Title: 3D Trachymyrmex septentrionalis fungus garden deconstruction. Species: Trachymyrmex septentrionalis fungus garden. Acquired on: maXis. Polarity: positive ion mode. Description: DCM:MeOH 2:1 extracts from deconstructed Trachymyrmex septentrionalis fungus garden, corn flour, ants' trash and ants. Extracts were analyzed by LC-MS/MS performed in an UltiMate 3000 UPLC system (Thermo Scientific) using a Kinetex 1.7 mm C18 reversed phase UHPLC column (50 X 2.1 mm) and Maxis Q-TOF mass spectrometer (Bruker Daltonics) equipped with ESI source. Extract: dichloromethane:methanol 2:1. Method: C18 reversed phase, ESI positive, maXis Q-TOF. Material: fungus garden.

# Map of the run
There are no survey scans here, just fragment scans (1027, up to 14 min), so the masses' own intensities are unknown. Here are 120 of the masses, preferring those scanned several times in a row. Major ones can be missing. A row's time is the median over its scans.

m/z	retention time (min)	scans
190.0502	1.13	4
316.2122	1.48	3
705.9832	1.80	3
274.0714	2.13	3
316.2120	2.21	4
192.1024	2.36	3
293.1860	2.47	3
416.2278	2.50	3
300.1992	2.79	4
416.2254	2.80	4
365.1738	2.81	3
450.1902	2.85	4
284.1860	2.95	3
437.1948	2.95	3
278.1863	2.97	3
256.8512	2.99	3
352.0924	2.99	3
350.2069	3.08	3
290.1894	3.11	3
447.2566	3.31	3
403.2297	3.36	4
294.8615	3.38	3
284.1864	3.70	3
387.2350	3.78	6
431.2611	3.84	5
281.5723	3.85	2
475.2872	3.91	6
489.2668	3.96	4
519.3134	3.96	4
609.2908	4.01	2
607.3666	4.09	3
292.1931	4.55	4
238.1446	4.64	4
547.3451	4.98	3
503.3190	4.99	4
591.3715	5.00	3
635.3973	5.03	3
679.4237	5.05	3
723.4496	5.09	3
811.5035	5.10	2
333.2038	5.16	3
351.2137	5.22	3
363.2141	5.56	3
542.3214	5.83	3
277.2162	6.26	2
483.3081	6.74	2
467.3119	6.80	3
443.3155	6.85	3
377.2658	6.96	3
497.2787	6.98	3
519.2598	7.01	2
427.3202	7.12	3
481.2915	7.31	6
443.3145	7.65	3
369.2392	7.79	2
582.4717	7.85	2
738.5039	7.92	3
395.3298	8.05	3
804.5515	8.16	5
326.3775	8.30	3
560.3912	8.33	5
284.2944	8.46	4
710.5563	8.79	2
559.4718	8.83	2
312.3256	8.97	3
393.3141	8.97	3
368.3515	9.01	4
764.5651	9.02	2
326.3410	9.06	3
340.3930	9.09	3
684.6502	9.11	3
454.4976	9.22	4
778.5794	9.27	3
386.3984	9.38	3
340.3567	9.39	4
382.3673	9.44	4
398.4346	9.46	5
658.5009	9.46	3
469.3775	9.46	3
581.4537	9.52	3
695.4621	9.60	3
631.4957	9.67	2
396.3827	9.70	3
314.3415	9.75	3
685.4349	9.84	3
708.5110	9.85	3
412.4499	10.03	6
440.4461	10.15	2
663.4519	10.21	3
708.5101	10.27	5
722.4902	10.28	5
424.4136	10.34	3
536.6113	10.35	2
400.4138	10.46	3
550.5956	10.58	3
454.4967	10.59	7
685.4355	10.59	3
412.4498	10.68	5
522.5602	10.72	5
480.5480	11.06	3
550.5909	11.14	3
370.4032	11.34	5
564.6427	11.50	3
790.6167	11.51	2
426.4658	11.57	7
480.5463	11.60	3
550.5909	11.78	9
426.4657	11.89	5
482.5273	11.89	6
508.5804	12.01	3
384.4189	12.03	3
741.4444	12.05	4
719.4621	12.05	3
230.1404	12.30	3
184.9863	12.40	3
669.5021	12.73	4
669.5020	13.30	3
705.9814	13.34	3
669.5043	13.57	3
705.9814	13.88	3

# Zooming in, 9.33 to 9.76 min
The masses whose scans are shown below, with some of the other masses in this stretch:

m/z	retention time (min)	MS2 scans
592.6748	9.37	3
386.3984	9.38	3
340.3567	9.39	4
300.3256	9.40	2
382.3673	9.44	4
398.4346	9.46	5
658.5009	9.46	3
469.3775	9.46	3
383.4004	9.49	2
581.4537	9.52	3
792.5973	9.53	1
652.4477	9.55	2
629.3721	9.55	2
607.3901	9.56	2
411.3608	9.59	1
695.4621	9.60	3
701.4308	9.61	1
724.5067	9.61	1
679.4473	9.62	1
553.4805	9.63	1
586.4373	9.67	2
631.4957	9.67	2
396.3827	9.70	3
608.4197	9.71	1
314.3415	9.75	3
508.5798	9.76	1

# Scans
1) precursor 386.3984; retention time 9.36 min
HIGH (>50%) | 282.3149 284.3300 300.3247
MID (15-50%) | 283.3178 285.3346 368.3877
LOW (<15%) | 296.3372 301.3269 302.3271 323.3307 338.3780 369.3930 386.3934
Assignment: Tentative composition C24H52NO2+. This ion alone may not settle the call.

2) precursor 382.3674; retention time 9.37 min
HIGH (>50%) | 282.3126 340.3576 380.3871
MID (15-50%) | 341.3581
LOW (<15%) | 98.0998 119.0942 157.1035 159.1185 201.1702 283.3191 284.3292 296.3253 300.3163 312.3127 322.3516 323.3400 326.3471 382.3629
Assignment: The ion is C24H48NO2+. A better scan would help confirm this. Some main peaks are unassigned, so the spectrum may be mixed.

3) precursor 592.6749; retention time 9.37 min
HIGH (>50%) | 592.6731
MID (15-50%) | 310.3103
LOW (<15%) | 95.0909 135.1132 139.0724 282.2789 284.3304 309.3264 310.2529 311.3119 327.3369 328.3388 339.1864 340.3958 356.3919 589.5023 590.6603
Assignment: Tentative composition C41H86N+.

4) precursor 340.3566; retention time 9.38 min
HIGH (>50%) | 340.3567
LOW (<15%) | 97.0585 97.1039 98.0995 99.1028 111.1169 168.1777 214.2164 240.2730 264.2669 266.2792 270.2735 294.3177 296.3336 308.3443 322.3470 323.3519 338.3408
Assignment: Ion C22H46NO+, likely [M+H]+ of C22H45NO; structure open. Confidence 0.86.
Annotated peaks:
- m/z 340.3567 C22H46NO+ (precursor)
- m/z 322.3470 C22H44N+ (H2O lost)
- m/z 296.3336 C20H42N+ (C2H4O lost)
- m/z 294.3177 C20H40N+ (C2H6O lost)
- m/z 214.2164 C13H28NO+ (C9H18 lost)
- m/z 111.1169 C8H15+
Possible structures for C22H45NO [M+H]+ (probability):
- 2-[[(Z)-icos-11-enyl]amino]ethanol, CCCCCCCCC=CCCCCCCCCCCNCCO: 0.27
- 3-(nonadec-1-enylamino)propan-1-ol, CCCCCCCCCCCCCCCCCC=CNCCCO: 0.06
- CCCCCCCCCCCCCCCCC1CCC(O)C(C)N1 (in silico): 0.03
- other: 0.64

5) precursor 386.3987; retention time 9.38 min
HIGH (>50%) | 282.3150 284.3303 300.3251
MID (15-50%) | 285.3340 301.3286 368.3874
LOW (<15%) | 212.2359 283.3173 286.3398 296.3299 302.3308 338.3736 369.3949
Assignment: Ion C24H52NO2+, likely [M+H]+ of C24H51NO2; structure open. Confidence 0.72.
Annotated peaks:
- m/z 300.3251 C19H42NO+ (C5H10O lost)
- m/z 284.3303 C19H42N+ (C5H10O2 lost)
- m/z 282.3150 C19H40N+ (C5H12O2 lost)

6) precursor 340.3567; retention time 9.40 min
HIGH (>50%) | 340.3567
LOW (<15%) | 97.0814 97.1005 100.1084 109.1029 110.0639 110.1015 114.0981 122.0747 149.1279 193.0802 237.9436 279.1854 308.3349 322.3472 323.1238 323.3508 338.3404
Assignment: Tentative composition C22H46NO+. A better scan would help confirm this.

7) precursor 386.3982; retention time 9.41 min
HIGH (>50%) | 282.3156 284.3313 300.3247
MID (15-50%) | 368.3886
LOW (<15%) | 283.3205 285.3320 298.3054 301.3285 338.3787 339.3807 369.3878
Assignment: Ion C24H52NO2+, likely [M+H]+ of C24H51NO2; structure open. Confidence 0.72.
Annotated peaks:
- m/z 368.3886 C24H50NO+ (H2O lost)
- m/z 338.3787 C23H48N+ (CH4O2 lost)
- m/z 284.3313 C19H42N+ (C5H10O2 lost)
- m/z 282.3156 C19H40N+ (C5H12O2 lost)

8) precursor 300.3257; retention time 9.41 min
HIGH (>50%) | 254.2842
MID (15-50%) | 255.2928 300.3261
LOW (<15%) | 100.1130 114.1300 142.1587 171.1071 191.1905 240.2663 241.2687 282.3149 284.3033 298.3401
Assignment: The ion is C19H42NO+. Confidence 1.00.
Annotated peaks:
- m/z 300.3261 C19H42NO+ (precursor)
- m/z 282.3149 C19H40N+ (H2O lost)
- m/z 254.2842 C17H36N+ (C2H6O lost)
- m/z 100.1130 C6H14N+

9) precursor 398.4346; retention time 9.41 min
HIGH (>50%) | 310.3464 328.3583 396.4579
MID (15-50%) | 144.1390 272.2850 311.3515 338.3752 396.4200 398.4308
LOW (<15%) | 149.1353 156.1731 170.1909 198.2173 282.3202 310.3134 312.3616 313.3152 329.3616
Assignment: Tentative composition C26H56NO+.

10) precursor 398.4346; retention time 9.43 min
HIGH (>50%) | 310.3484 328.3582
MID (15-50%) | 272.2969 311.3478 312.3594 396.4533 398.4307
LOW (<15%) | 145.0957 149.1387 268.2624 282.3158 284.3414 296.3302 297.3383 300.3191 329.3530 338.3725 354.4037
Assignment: Tentative composition C26H56NO+. A better scan would help confirm this. Confidence 0.82.
Annotated peaks:
- m/z 328.3582 C21H46NO+ (C5H10 lost)
- m/z 310.3484 C21H44N+ (C5H12O lost)
- m/z 296.3302 C20H42N+ (C6H14O lost)
- m/z 282.3158 C19H40N+ (C7H16O lost)
- m/z 272.2969 C17H38NO+ (C9H18 lost)

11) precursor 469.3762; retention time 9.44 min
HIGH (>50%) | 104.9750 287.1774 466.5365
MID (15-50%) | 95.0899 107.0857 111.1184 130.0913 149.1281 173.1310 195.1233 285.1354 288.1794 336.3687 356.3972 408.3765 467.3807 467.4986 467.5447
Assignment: Tentative composition C26H55NaO3P+.

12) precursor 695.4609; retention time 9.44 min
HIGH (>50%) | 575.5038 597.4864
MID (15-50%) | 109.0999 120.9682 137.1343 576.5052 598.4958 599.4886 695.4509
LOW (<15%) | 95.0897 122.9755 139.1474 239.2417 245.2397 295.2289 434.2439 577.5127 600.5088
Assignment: Likely the lipid PA 34:2 (C37H69O8P, [M+Na]+). Confidence 0.75.
Annotated peaks:
- m/z 598.4958 C37H67NaO4+•
- m/z 597.4864 C37H66NaO4+ (H3PO4 lost)
- m/z 575.5038 C35H68NaO4+ (C2HO4P lost)
- m/z 295.2289 C18H31O3+
- m/z 120.9682 C2H2O4P+

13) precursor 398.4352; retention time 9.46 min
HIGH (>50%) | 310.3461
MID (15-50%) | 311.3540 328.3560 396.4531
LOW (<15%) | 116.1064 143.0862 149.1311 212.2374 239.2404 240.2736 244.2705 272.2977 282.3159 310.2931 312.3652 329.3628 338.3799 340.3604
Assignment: Tentative composition C26H56NO+. A better scan would help confirm this. Confidence 0.82.
Annotated peaks:
- m/z 338.3799 C23H48N+ (C3H8O lost)
- m/z 312.3652 C21H46N+ (C5H10O lost)
- m/z 310.3461 C21H44N+ (C5H12O lost)
- m/z 282.3159 C19H40N+ (C7H16O lost)
- m/z 116.1064 C6H14NO+

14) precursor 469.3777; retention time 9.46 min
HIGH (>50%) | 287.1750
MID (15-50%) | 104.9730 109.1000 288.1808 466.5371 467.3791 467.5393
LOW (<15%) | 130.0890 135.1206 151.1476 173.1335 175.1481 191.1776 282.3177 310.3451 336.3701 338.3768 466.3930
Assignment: Tentative composition C26H55NaO3P+.

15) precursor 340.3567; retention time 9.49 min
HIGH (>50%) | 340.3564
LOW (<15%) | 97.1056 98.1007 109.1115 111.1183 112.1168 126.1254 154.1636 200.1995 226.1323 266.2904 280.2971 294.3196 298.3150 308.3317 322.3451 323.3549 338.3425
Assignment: Ion C22H46NO+, likely [M+H]+ of C22H45NO; structure open.

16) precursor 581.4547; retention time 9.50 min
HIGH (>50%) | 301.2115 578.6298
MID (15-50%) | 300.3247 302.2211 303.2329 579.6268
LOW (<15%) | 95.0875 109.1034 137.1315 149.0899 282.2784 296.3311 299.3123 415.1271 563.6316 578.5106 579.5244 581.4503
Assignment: The ion is C36H62NaO4+. A better scan would help confirm this.

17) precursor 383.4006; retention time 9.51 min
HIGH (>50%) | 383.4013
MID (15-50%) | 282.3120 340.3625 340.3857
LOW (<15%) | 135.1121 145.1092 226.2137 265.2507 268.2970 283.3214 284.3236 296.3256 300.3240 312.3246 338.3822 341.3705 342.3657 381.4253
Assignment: Tentative composition C24H51N2O+. A better scan would help confirm this.

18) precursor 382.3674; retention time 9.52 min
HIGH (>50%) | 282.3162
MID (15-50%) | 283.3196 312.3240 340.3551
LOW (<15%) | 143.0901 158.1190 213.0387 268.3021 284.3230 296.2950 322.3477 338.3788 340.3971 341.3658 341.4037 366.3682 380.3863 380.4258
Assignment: Ion C24H48NO2+, likely [M+H]+ of C24H47NO2; structure open. Confidence 0.80.
Annotated peaks:
- m/z 338.3788 C23H48N+ (CO2 lost)
- m/z 322.3477 C22H44N+ (C2H4O2 lost)
- m/z 296.2950 C19H38NO+ (C5H10O lost)
- m/z 282.3162 C19H40N+ (C5H8O2 lost)
- m/z 268.3021 C18H38N+ (C6H10O2 lost)
- m/z 158.1190 C8H16NO2+

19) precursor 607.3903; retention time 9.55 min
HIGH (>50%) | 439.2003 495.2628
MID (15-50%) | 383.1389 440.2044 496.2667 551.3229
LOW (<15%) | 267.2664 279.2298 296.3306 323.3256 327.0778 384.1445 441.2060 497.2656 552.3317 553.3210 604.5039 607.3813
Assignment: Tentative composition C38H56O4P+. A better scan would help confirm this.

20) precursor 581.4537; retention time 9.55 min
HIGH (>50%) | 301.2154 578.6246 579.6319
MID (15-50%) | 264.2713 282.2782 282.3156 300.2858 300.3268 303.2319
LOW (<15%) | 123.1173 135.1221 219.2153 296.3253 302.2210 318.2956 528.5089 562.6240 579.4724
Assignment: The ion is C36H62NaO4+. A better scan would help confirm this. Some main peaks are unassigned, so the spectrum may be mixed.

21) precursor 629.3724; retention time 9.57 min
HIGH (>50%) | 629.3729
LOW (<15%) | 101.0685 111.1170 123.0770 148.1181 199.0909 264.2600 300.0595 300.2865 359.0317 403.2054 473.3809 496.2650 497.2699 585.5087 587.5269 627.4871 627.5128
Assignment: Tentative composition C38H55NaO4P+. This ion alone may not settle the call.

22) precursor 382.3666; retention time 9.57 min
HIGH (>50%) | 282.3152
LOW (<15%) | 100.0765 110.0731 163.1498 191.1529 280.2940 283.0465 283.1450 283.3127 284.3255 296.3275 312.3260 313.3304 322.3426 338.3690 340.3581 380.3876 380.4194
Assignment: The ion is C24H48NO2+. Confidence 0.98.
Annotated peaks:
- m/z 340.3581 C22H46NO+ (C2H2O lost)
- m/z 312.3260 C20H42NO+ (C4H6O lost)
- m/z 282.3152 C19H40N+ (C5H8O2 lost)

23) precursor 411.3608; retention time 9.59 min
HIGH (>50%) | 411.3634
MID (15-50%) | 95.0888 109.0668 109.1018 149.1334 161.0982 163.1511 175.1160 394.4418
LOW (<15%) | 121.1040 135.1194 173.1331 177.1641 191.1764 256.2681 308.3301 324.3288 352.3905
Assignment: The ion is C29H47O+.

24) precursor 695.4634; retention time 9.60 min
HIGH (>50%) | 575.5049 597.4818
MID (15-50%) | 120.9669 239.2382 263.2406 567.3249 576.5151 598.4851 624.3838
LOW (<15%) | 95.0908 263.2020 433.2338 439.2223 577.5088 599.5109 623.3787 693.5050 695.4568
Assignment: Tentative composition C37H69NaO8P+. A better scan would help confirm this.

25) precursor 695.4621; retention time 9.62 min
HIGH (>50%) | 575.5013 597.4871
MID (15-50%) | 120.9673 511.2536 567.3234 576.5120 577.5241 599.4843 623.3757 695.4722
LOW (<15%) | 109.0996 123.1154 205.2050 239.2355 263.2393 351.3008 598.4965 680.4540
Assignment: Likely the lipid PA 34:2 (C37H69O8P, [M+Na]+). Confidence 0.75.
Annotated peaks:
- m/z 695.4722 C37H69NaO8P+ (precursor)
- m/z 598.4965 C37H67NaO4+•
- m/z 597.4871 C37H66NaO4+ (H3PO4 lost)
- m/z 575.5013 C35H68NaO4+ (C2HO4P lost)
- m/z 263.2393 C18H31O+

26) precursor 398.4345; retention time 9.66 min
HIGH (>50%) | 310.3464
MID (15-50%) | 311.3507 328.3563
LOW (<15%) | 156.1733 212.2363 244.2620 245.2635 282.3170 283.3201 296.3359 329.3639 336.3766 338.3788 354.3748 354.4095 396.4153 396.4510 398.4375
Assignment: The ion is C26H56NO+. A better scan would help confirm this. Confidence 0.91.
Annotated peaks:
- m/z 398.4375 C26H56NO+ (precursor)
- m/z 354.4095 C24H52N+ (C2H4O lost)
- m/z 354.3748 C23H48NO+ (C3H8 lost)
- m/z 338.3788 C23H48N+ (C3H8O lost)
- m/z 328.3563 C21H46NO+ (C5H10 lost)
- m/z 310.3464 C21H44N+ (C5H12O lost)
- m/z 282.3170 C19H40N+ (C7H16O lost)

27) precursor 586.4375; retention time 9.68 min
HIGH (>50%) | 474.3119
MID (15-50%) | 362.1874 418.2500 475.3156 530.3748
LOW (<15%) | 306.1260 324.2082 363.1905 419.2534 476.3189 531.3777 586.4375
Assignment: Ion C36H61NO3P+, likely [M+H]+ of C36H60NO3P; structure open. Confidence 0.83. Class: Benzene and substituted derivatives.
Annotated peaks:
- m/z 586.4375 C36H61NO3P+ (precursor)
- m/z 530.3748 C32H53NO3P+ (C4H8 lost)
- m/z 474.3119 C28H45NO3P+ (C8H16 lost)
- m/z 418.2500 C24H37NO3P+ (C12H24 lost)
- m/z 362.1874 C20H29NO3P+
- m/z 306.1260 C16H21NO3P+
Possible structures for C36H60NO3P [M+H]+ (probability):
- CCCCN(CCCC)P(=O)(Oc1ccc(C(C)(C)C)cc1C(C)(C)C)Oc1ccc(C(C)(C)C)cc1C(C)(C)C (in silico): 0.11
- CC(C)(C)c1cc(C(C)(C)C)c(OP(N)(=O)Oc2c(C(C)(C)C)cc(C(C)(C)C)cc2C(C)(C)C)c(C(C)(C)C)c1 (in silico): 0.03
- other: 0.86

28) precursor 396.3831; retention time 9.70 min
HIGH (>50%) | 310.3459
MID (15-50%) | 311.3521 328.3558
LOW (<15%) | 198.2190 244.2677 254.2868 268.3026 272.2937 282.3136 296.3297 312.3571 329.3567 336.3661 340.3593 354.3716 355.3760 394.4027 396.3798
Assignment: Tentative composition C25H50NO2+. A better scan would help confirm this. Confidence 0.82.
Annotated peaks:
- m/z 310.3459 C21H44N+ (C4H6O2 lost)

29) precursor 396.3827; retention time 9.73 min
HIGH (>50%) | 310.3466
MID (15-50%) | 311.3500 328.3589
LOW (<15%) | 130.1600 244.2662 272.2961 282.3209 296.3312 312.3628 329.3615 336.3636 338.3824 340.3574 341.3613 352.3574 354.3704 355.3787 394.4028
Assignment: Tentative composition C25H50NO2+. Confidence 0.64.
Annotated peaks:
- m/z 340.3574 C22H46NO+ (C3H4O lost)
- m/z 328.3589 C21H46NO+ (C4H4O lost)
- m/z 310.3466 C21H44N+ (C4H6O2 lost)
- m/z 272.2961 C17H38NO+ (C8H12O lost)
- m/z 130.1600 C8H20N+

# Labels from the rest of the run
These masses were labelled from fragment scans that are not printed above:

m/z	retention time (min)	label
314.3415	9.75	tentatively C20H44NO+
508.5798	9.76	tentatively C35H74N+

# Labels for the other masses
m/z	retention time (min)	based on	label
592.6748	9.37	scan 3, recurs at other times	tentatively C41H86N+ (perhaps background, or a peak's tail)
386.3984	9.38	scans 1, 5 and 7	probably C24H51NO2 [M+H]+
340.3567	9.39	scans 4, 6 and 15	probably C22H45NO [M+H]+
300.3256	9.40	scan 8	C19H42NO+
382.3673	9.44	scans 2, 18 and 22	probably C24H47NO2 [M+H]+
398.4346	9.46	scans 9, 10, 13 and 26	tentatively C26H56NO+
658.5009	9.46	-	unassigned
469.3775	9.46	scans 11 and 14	tentatively C26H55NaO3P+
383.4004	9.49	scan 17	tentatively C24H51N2O+
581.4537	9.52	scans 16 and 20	probably C36H62NaO4+
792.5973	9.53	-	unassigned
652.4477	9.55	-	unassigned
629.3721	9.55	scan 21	tentatively C38H55NaO4P+
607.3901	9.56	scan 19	tentatively C38H56O4P+
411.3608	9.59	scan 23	probably C29H47O+
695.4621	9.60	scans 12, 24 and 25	likely PA 34:2, C37H69O8P [M+Na]+
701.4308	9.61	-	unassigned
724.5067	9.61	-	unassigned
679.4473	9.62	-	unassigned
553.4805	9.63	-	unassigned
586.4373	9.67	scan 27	probably C36H60NO3P [M+H]+
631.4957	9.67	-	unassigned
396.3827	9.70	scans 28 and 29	tentatively C25H50NO2+
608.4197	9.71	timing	probably [M+Na]+ of the molecule that gives 586.4373 (C36H60NO3P)

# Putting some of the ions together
- At 9.67 min, 2 masses probably come from one molecule, C36H60NO3P: 586.4373 [M+H]+ and 608.4197 [M+Na]+.